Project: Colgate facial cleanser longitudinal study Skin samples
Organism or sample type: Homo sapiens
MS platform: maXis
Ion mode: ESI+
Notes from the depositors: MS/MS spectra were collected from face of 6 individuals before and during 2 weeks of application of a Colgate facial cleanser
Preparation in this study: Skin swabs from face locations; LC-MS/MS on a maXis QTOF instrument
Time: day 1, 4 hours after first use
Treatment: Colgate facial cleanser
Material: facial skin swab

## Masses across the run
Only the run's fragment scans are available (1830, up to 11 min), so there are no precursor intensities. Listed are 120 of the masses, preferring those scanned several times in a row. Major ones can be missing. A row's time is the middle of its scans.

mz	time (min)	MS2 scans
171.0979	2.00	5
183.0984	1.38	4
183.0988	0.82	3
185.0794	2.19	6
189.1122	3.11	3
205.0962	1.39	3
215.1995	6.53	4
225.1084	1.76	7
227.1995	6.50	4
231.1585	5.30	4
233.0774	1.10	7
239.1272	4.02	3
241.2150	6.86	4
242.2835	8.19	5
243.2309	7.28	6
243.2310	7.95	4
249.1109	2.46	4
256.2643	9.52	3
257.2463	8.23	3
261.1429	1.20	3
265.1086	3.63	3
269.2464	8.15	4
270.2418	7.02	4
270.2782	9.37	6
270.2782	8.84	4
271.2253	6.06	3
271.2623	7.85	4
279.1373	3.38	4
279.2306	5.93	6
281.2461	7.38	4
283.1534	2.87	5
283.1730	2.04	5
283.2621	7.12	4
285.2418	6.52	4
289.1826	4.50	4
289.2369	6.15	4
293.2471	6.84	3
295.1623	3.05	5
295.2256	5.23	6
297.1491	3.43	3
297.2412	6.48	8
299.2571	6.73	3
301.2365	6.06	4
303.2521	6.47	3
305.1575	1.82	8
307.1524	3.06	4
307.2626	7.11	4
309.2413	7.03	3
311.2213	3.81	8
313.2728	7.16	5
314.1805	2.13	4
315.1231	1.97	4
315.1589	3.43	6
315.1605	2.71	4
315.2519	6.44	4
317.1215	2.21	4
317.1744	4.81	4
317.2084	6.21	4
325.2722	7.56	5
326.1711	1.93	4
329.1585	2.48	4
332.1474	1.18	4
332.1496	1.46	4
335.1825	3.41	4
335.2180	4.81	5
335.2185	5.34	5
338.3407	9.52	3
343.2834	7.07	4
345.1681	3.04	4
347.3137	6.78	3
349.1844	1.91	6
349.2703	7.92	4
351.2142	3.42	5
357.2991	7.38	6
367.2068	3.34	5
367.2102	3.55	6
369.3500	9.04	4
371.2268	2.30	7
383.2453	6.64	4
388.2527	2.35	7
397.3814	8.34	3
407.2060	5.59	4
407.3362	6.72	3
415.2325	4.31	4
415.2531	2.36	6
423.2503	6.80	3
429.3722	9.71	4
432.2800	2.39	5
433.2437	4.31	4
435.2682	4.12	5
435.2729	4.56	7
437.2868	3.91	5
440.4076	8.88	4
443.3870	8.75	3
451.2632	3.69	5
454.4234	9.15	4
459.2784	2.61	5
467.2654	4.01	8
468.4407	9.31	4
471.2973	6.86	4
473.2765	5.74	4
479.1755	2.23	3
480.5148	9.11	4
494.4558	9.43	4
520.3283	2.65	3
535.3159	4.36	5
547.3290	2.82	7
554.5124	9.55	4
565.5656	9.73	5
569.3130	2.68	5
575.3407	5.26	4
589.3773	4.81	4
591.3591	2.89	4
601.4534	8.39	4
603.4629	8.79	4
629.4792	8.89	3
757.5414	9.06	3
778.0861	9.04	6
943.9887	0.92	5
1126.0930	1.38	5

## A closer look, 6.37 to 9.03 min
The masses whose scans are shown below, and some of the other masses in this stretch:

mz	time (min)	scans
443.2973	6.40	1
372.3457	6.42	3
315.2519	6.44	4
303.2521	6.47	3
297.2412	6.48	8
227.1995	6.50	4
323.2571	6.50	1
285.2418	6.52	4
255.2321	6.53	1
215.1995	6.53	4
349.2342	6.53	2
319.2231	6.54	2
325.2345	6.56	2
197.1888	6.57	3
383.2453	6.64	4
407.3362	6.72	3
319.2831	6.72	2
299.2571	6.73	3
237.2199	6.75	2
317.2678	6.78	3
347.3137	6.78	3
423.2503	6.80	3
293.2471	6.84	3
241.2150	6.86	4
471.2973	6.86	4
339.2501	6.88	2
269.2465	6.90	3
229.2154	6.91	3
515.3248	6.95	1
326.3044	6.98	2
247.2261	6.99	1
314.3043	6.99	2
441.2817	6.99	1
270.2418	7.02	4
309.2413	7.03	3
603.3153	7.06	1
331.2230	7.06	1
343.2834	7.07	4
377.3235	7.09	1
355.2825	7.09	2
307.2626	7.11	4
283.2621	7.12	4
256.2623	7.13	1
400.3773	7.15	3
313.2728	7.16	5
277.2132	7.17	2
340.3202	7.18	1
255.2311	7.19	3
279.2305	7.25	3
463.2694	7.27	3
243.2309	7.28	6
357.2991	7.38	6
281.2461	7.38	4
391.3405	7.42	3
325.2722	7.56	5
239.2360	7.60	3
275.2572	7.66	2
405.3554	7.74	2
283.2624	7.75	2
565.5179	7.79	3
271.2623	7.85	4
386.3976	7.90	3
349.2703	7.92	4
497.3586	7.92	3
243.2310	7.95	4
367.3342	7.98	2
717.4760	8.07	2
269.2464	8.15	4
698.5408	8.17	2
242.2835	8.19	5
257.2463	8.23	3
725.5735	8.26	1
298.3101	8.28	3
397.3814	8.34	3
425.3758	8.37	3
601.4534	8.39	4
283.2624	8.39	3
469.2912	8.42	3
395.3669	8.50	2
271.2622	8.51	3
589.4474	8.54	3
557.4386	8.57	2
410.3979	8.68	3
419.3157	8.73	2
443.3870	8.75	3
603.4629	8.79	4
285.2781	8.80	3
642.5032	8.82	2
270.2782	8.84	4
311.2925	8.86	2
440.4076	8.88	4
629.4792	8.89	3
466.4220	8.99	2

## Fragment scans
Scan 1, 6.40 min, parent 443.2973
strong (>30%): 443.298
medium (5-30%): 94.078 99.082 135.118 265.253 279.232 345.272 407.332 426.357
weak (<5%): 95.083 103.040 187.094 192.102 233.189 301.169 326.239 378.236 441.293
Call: Small ions: 135.118 C10H15+.

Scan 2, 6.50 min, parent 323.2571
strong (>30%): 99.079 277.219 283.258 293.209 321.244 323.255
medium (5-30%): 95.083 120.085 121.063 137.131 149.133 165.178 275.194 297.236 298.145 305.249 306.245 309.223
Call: The ion is C20H35O3+.

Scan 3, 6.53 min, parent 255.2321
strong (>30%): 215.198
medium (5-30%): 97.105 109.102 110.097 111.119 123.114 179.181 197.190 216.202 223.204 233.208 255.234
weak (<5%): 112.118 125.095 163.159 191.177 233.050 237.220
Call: Likely formula C16H30O2 ([M+H]+, ion C16H31O2+). A better scan would help confirm this.
Annotated peaks:
  m/z 255.234 C16H31O2+ precursor
  m/z 237.220 C16H29O+ (H2O lost)
  m/z 223.204 C15H27O+ (CH4O lost)
  m/z 215.198 C13H27O2+ (C3H4 lost)
  m/z 197.190 C13H25O+ (C3H6O lost)
  m/z 125.095 C8H13O+
  m/z 109.102 C8H13+

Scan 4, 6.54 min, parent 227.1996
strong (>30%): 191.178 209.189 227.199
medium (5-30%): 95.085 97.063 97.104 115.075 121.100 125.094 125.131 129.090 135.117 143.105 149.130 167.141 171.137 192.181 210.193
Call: Tentatively delta-Tetradecalactone, CCCCCCCCCC1CCCC(=O)O1 or a related isomer (C14H26O2, [M+H]+).
Annotated peaks:
  m/z 227.199 C14H27O2+ precursor
  m/z 209.189 C14H25O+ (H2O lost)
  m/z 191.178 C14H23+ (2 H2O lost)
  m/z 171.137 C10H19O2+ (C4H8 lost)
  m/z 167.141 C11H19O+ (C3H8O lost)
  m/z 143.105 C8H15O2+ (C6H12 lost)
  m/z 129.090 C7H13O2+ (C7H14 lost)
  m/z 121.100 C9H13+
  m/z 115.075 C6H11O2+
  m/z 95.085 C7H11+
Candidates for C14H26O2 [M+H]+, with the chance of each:
  0.36 delta-Tetradecalactone, CCCCCCCCCC1CCCC(=O)O1
  0.07 gamma-Tetradecalactone, CCCCCCCCCCC1CCC(=O)O1
  0.04 8-heptyloxocan-2-one, CCCCCCCC1CCCCCC(=O)O1
  0.53 none of these

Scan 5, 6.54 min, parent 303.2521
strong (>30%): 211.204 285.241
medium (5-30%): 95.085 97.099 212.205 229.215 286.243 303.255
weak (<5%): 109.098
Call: [M+H]+ of C17H34O4. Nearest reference: MG 14:0; the fit is partial.
Annotated peaks:
  m/z 303.255 C17H35O4+ precursor
  m/z 285.241 C17H33O3+ (H2O lost)
  m/z 229.215 C14H29O2+ (C3H6O2 lost)
  m/z 211.204 C14H27O+ (C3H8O3 lost)
  m/z 95.085 C7H11+

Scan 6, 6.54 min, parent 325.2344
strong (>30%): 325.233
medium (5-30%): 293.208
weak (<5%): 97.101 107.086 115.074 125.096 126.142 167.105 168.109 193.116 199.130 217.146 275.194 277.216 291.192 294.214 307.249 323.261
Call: Neutral losses: CH4O to 293.208. Small ions: 107.086 C8H11+, 97.101 C7H13+.

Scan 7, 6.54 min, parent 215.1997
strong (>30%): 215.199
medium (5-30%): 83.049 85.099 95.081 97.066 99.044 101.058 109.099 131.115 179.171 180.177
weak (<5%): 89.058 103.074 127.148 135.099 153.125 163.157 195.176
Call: Likely formula C13H26O2 ([M+H]+, ion C13H27O2+).

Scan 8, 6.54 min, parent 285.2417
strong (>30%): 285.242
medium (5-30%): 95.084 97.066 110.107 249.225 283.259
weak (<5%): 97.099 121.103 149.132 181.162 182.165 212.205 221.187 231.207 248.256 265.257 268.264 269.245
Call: Best ion formula, uncertain: C17H33O3+.

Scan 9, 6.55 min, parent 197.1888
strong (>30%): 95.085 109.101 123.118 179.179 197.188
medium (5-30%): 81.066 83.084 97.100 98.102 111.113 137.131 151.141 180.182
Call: Neutral losses: H2O to 179.179. Small ions: 109.101 C8H13+, 97.100 C7H13+.

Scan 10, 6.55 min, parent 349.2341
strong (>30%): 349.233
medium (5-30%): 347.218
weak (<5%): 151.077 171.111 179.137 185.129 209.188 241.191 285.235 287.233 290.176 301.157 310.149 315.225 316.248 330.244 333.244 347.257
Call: Best ion formula, uncertain: C19H34NaO4+. This ion alone may not settle the call.

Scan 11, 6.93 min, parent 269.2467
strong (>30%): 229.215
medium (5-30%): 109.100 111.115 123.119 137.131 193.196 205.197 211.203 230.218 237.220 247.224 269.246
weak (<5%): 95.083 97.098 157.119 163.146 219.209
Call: The ion is C17H33O2+. A better scan would help confirm this.
Annotated peaks:
  m/z 269.246 C17H33O2+ precursor
  m/z 237.220 C16H29O+ (CH4O lost)
  m/z 229.215 C14H29O2+ (C3H4 lost)
  m/z 219.209 C16H27+
  m/z 193.196 C14H25+ (C3H8O2 lost)
  m/z 137.131 C10H17+
  m/z 109.100 C8H13+

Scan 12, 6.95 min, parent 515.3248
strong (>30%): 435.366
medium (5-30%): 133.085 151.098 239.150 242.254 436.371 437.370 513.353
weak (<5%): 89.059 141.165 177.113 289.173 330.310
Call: Tentatively CCCCCCCCCCCCCCOCCOCCOCCOCCOCCOS(=O)(=O)O or a related isomer (C24H50O9S, [M+H]+).
Annotated peaks:
  m/z 435.366 C24H51O6+ (SO3 lost)
  m/z 239.150 C10H23O6+
  m/z 177.113 C8H17O4+
  m/z 133.085 C6H13O3+
  m/z 89.059 C4H9O2+

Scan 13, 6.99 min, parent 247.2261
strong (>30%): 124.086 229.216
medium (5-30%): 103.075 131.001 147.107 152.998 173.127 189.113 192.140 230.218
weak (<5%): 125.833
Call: Best ion formula, uncertain: C14H31O3+. A better scan would help confirm this. Some main peaks are unassigned, so the spectrum may be mixed.

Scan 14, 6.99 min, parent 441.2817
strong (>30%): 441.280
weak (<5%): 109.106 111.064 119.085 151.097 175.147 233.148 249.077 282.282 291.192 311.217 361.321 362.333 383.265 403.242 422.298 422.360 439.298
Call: Unassigned.

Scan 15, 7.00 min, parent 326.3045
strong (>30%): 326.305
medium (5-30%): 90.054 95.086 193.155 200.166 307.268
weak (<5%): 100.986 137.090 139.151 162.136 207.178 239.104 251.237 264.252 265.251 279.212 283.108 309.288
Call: The ion is C20H40NO2+.

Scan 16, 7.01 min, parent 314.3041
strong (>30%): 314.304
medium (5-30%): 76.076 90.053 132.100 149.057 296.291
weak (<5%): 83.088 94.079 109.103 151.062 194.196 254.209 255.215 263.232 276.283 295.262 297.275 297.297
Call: Best ion formula, uncertain: C19H40NO2+.

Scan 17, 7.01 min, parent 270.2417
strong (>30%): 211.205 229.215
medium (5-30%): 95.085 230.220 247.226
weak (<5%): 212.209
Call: Best ion formula, uncertain: C16H32NO2+.
Annotated peaks:
  m/z 229.215 C14H29O2+ (C2H3N lost)
  m/z 211.205 C14H27O+ (C2H5NO lost)
  m/z 95.085 C7H11+

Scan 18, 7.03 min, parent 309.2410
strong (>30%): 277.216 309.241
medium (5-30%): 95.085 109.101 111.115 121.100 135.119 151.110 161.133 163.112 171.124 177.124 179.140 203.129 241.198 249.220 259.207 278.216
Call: Best ion formula, uncertain: C19H33O3+. A better scan would help confirm this.
Annotated peaks:
  m/z 309.241 C19H33O3+ precursor
  m/z 277.216 C18H29O2+ (CH4O lost)
  m/z 259.207 C18H27O+
  m/z 249.220 C17H29O+ (C2H4O2 lost)
  m/z 163.112 C11H15O+
  m/z 161.133 C12H17+
  m/z 121.100 C9H13+
  m/z 109.101 C8H13+
  m/z 95.085 C7H11+

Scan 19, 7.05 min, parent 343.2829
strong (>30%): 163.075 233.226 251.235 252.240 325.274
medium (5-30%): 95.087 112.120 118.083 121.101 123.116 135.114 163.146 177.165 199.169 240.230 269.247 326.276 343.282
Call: Likely formula C20H38O4 ([M+H]+, ion C20H39O4+).
Annotated peaks:
  m/z 343.282 C20H39O4+ precursor
  m/z 325.274 C20H37O3+ (H2O lost)
  m/z 269.247 C17H33O2+ (C3H6O2 lost)
  m/z 251.235 C17H31O+ (C3H8O3 lost)
  m/z 233.226 C17H29+
  m/z 199.169 C12H23O2+
  m/z 123.116 C9H15+
  m/z 121.101 C9H13+

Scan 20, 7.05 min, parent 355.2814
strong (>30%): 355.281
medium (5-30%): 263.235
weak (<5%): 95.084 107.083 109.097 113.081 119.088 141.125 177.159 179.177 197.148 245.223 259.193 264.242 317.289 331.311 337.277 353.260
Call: Tentatively the lipid MG 18:2 (C21H38O4, [M+H]+).

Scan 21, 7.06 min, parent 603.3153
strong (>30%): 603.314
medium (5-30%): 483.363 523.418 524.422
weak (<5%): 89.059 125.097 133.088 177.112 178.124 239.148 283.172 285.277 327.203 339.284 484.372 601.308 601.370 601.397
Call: Small ions: 125.097 C8H13O+, 89.059 C4H9O2+.

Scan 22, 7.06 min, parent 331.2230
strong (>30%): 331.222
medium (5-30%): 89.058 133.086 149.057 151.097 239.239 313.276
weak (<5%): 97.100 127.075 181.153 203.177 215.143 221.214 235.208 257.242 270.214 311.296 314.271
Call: Small ions: 97.100 C7H13+, 89.058 C4H9O2+.

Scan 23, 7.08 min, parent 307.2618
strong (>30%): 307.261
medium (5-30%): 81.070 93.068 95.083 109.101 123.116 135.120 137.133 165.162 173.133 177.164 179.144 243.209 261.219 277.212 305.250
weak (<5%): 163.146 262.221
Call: The ion is C20H35O2+. A better scan would help confirm this.

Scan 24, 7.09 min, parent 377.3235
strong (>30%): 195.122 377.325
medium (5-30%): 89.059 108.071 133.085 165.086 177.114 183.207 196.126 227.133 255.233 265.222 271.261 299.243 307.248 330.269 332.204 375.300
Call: Likely formula C21H44O5 ([M+H]+, ion C21H45O5+).

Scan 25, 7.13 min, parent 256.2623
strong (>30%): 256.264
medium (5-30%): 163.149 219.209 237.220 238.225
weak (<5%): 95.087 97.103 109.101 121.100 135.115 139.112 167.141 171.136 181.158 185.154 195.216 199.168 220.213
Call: Best ion formula, uncertain: C16H34NO+. A better scan would help confirm this.

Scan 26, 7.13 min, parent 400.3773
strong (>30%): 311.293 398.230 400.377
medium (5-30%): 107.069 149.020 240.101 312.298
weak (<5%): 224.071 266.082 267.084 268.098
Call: Best ion formula, uncertain: C24H50NO3+.
Annotated peaks:
  m/z 400.377 C24H50NO3+ precursor
  m/z 311.293 C20H39O2+ (C4H11NO lost)
  m/z 107.069 C4H11O3+

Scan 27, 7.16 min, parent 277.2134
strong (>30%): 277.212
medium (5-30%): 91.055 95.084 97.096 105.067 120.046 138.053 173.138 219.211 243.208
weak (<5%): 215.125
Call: The ion is C16H30NaO2+. This ion alone may not settle the call.

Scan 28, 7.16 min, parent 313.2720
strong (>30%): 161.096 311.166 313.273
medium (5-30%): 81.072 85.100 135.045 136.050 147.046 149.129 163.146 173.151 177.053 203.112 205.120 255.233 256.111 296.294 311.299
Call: Best ion formula, uncertain: C19H37O3+. A better scan would help confirm this.

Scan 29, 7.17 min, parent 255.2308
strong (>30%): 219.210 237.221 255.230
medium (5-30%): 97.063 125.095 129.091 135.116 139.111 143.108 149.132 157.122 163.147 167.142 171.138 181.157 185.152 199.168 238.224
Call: The ion is C16H31O2+.
Annotated peaks:
  m/z 255.230 C16H31O2+ precursor
  m/z 237.221 C16H29O+ (H2O lost)
  m/z 219.210 C16H27+ (2 H2O lost)
  m/z 199.168 C12H23O2+ (C4H8 lost)
  m/z 185.152 C11H21O2+ (C5H10 lost)
  m/z 181.157 C12H21O+ (C4H10O lost)
  m/z 171.138 C10H19O2+ (C6H12 lost)
  m/z 167.142 C11H19O+ (C5H12O lost)
  m/z 157.122 C9H17O2+ (C7H14 lost)
  m/z 143.108 C8H15O2+
  m/z 139.111 C9H15O+
  m/z 135.116 C10H15+
  m/z 129.091 C7H13O2+
  m/z 125.095 C8H13O+

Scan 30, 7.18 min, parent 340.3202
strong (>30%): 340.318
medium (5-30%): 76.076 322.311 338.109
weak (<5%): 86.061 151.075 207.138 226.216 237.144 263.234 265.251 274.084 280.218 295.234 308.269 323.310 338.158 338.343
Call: Likely formula C21H41NO2 ([M+H]+, ion C21H42NO2+).
Annotated peaks:
  m/z 340.318 C21H42NO2+ precursor
  m/z 322.311 C21H40NO+ (H2O lost)
  m/z 265.251 C18H33O+ (C3H9NO lost)
  m/z 263.234 C18H31O+
  m/z 226.216 C14H28NO+
  m/z 86.061 C4H8NO+
  m/z 76.076 C3H10NO+
Candidates for C21H41NO2 [M+H]+, with the chance of each:
  0.20 N-(3-hydroxypropyl)octadec-9-enamide, CCCCCCCCC=CCCCCCCCC(=O)NCCCO
  0.05 N-(3-hydroxypropyl)octadec-11-enamide, CCCCCCC=CCCCCCCCCCC(=O)NCCCO
  0.05 N-(3-hydroxypropyl)octadec-8-enamide, CCCCCCCCCC=CCCCCCCC(=O)NCCCO
  0.70 none of these

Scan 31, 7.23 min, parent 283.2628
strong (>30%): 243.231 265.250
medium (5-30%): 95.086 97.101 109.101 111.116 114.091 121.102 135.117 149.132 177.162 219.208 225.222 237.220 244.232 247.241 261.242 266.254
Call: The ion is C18H35O2+.
Annotated peaks:
  m/z 247.241 C18H31+ (2 H2O lost)
  m/z 243.231 C15H31O2+ (C3H4 lost)
  m/z 237.220 C16H29O+ (C2H6O lost)
  m/z 225.222 C15H29O+ (C3H6O lost)
  m/z 149.132 C11H17+
  m/z 135.117 C10H15+
  m/z 121.102 C9H13+
  m/z 111.116 C8H15+
  m/z 109.101 C8H13+
  m/z 97.101 C7H13+
  m/z 95.086 C7H11+

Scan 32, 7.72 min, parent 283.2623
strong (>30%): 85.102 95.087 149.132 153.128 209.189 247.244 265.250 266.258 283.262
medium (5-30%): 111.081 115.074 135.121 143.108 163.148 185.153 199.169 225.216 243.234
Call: The ion is C18H35O2+.
Annotated peaks:
  m/z 283.262 C18H35O2+ precursor
  m/z 265.250 C18H33O+ (H2O lost)
  m/z 247.244 C18H31+ (2 H2O lost)
  m/z 209.189 C14H25O+ (C4H10O lost)
  m/z 199.169 C12H23O2+ (C6H12 lost)
  m/z 185.153 C11H21O2+ (C7H14 lost)
  m/z 153.128 C10H17O+
  m/z 149.132 C11H17+
  m/z 143.108 C8H15O2+
  m/z 115.074 C6H11O2+
  m/z 111.081 C7H11O+
  m/z 85.102 C6H13+

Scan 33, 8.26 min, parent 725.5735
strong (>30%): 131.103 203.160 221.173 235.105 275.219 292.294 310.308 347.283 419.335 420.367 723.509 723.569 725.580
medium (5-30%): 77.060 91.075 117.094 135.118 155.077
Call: Small ions: 135.118 C10H15+, 91.075 C4H11O2+, 77.060 C3H9O2+.

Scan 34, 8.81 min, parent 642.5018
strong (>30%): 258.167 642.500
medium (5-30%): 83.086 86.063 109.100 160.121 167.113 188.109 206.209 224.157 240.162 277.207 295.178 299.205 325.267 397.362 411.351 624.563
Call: Small ions: 83.086 C6H11+.

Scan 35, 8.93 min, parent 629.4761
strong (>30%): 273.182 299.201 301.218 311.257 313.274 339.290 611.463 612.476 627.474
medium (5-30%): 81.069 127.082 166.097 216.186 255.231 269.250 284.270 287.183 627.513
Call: Best ion formula, uncertain: C39H65O6+.
Annotated peaks:
  m/z 611.463 C39H63O5+ (H2O lost)
  m/z 339.290 C21H39O3+
  m/z 313.274 C19H37O3+
  m/z 311.257 C19H35O3+
  m/z 301.218 C20H29O2+
  m/z 299.201 C20H27O2+
  m/z 287.183 C15H27O5+
  m/z 255.231 C16H31O2+
  m/z 81.069 C6H9+

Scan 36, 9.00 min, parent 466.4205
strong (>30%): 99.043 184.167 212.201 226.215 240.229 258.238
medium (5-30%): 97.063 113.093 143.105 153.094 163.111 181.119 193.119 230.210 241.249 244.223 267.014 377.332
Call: Best ion formula, uncertain: C29H56NO3+. A better scan would help confirm this. Some main peaks are unassigned, so the spectrum may be mixed.

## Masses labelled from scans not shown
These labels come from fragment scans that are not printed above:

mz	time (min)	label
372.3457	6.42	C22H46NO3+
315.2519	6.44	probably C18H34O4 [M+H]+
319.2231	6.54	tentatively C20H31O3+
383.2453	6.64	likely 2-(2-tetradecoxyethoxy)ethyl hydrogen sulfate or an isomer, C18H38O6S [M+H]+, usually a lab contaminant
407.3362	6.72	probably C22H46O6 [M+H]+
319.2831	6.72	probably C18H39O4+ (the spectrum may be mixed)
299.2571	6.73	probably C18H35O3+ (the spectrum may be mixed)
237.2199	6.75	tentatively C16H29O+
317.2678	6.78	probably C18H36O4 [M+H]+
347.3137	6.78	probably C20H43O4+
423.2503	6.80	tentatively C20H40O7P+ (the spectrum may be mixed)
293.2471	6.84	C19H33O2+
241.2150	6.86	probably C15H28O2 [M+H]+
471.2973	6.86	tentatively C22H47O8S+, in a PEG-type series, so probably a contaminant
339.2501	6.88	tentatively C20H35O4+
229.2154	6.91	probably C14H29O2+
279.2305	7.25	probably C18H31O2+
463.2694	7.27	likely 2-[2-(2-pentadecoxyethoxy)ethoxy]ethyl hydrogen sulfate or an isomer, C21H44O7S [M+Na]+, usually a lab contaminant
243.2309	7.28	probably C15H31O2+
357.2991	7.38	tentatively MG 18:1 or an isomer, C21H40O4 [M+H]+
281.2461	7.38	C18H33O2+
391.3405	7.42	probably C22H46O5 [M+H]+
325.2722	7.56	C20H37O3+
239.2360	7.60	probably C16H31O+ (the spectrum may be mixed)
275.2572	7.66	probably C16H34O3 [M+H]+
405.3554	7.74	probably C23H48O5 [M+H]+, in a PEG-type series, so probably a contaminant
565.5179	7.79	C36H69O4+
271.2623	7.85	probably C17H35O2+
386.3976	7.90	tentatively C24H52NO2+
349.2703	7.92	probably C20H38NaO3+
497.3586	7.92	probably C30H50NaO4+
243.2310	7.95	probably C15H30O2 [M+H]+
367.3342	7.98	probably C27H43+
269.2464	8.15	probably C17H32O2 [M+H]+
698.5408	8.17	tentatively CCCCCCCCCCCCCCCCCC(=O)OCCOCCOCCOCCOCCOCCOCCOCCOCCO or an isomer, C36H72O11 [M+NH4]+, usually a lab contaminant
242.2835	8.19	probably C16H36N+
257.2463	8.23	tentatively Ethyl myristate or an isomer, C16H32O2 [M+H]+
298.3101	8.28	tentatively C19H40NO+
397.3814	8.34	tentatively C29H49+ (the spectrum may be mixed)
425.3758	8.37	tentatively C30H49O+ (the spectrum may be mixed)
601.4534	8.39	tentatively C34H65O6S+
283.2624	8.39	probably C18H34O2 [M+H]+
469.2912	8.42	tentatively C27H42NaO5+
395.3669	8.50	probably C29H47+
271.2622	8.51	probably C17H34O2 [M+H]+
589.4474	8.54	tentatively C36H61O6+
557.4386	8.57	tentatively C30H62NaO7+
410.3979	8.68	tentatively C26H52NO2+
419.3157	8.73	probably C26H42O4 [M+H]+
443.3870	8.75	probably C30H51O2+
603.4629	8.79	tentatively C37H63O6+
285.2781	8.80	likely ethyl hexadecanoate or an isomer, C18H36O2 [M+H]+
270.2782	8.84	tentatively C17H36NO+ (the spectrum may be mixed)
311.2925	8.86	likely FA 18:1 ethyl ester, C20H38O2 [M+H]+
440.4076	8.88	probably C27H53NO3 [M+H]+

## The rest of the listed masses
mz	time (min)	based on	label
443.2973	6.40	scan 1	unassigned
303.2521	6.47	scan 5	tentatively MG 14:0 or an isomer, C17H34O4 [M+H]+
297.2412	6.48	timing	probably [M+H-H2O]+ of the molecule that gives 315.2519 (C18H34O4)
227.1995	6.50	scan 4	tentatively delta-Tetradecalactone or an isomer, C14H26O2 [M+H]+
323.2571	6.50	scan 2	probably C20H35O3+
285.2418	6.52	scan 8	tentatively C17H33O3+
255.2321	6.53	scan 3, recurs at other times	probably C16H30O2 [M+H]+ (perhaps background, or a peak's tail)
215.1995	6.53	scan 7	probably C13H26O2 [M+H]+
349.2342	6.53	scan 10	tentatively C19H34NaO4+
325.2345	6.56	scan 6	unassigned
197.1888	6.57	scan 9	unassigned
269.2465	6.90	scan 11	probably C17H33O2+
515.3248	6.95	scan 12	tentatively CCCCCCCCCCCCCCOCCOCCOCCOCCOCCOS(=O)(=O)O or an isomer, C24H50O9S [M+H]+, usually a lab contaminant
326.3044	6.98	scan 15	probably C20H40NO2+
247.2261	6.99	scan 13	tentatively C14H31O3+ (the spectrum may be mixed)
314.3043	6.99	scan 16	tentatively C19H40NO2+
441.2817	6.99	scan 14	unassigned
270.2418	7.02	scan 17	tentatively C16H32NO2+
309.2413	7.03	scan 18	tentatively C19H33O3+
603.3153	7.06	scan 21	unassigned
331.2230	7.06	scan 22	unassigned
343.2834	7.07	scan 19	probably C20H38O4 [M+H]+
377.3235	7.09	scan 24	probably C21H44O5 [M+H]+
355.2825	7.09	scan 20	tentatively MG 18:2, C21H38O4 [M+H]+
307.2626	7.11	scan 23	probably C20H35O2+
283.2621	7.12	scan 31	C18H35O2+
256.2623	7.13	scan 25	tentatively C16H34NO+
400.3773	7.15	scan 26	tentatively C24H50NO3+
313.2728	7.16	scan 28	tentatively C19H37O3+
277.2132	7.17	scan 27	probably C16H30NaO2+
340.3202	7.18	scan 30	probably C21H41NO2 [M+H]+
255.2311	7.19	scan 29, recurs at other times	C16H31O2+ (perhaps background, or a peak's tail)
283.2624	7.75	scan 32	C18H35O2+
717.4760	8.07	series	probably an ethoxylated polymer, one of a series 44.026 Da apart in neutral mass
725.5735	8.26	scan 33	unassigned
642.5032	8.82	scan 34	unassigned
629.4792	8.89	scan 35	tentatively C39H65O6+
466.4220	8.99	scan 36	tentatively C29H56NO3+ (the spectrum may be mixed)

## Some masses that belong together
- At 6.44 min, 2 masses probably come from one molecule, C18H34O4: 315.2519 [M+H]+ and 297.2412 [M+H-H2O]+.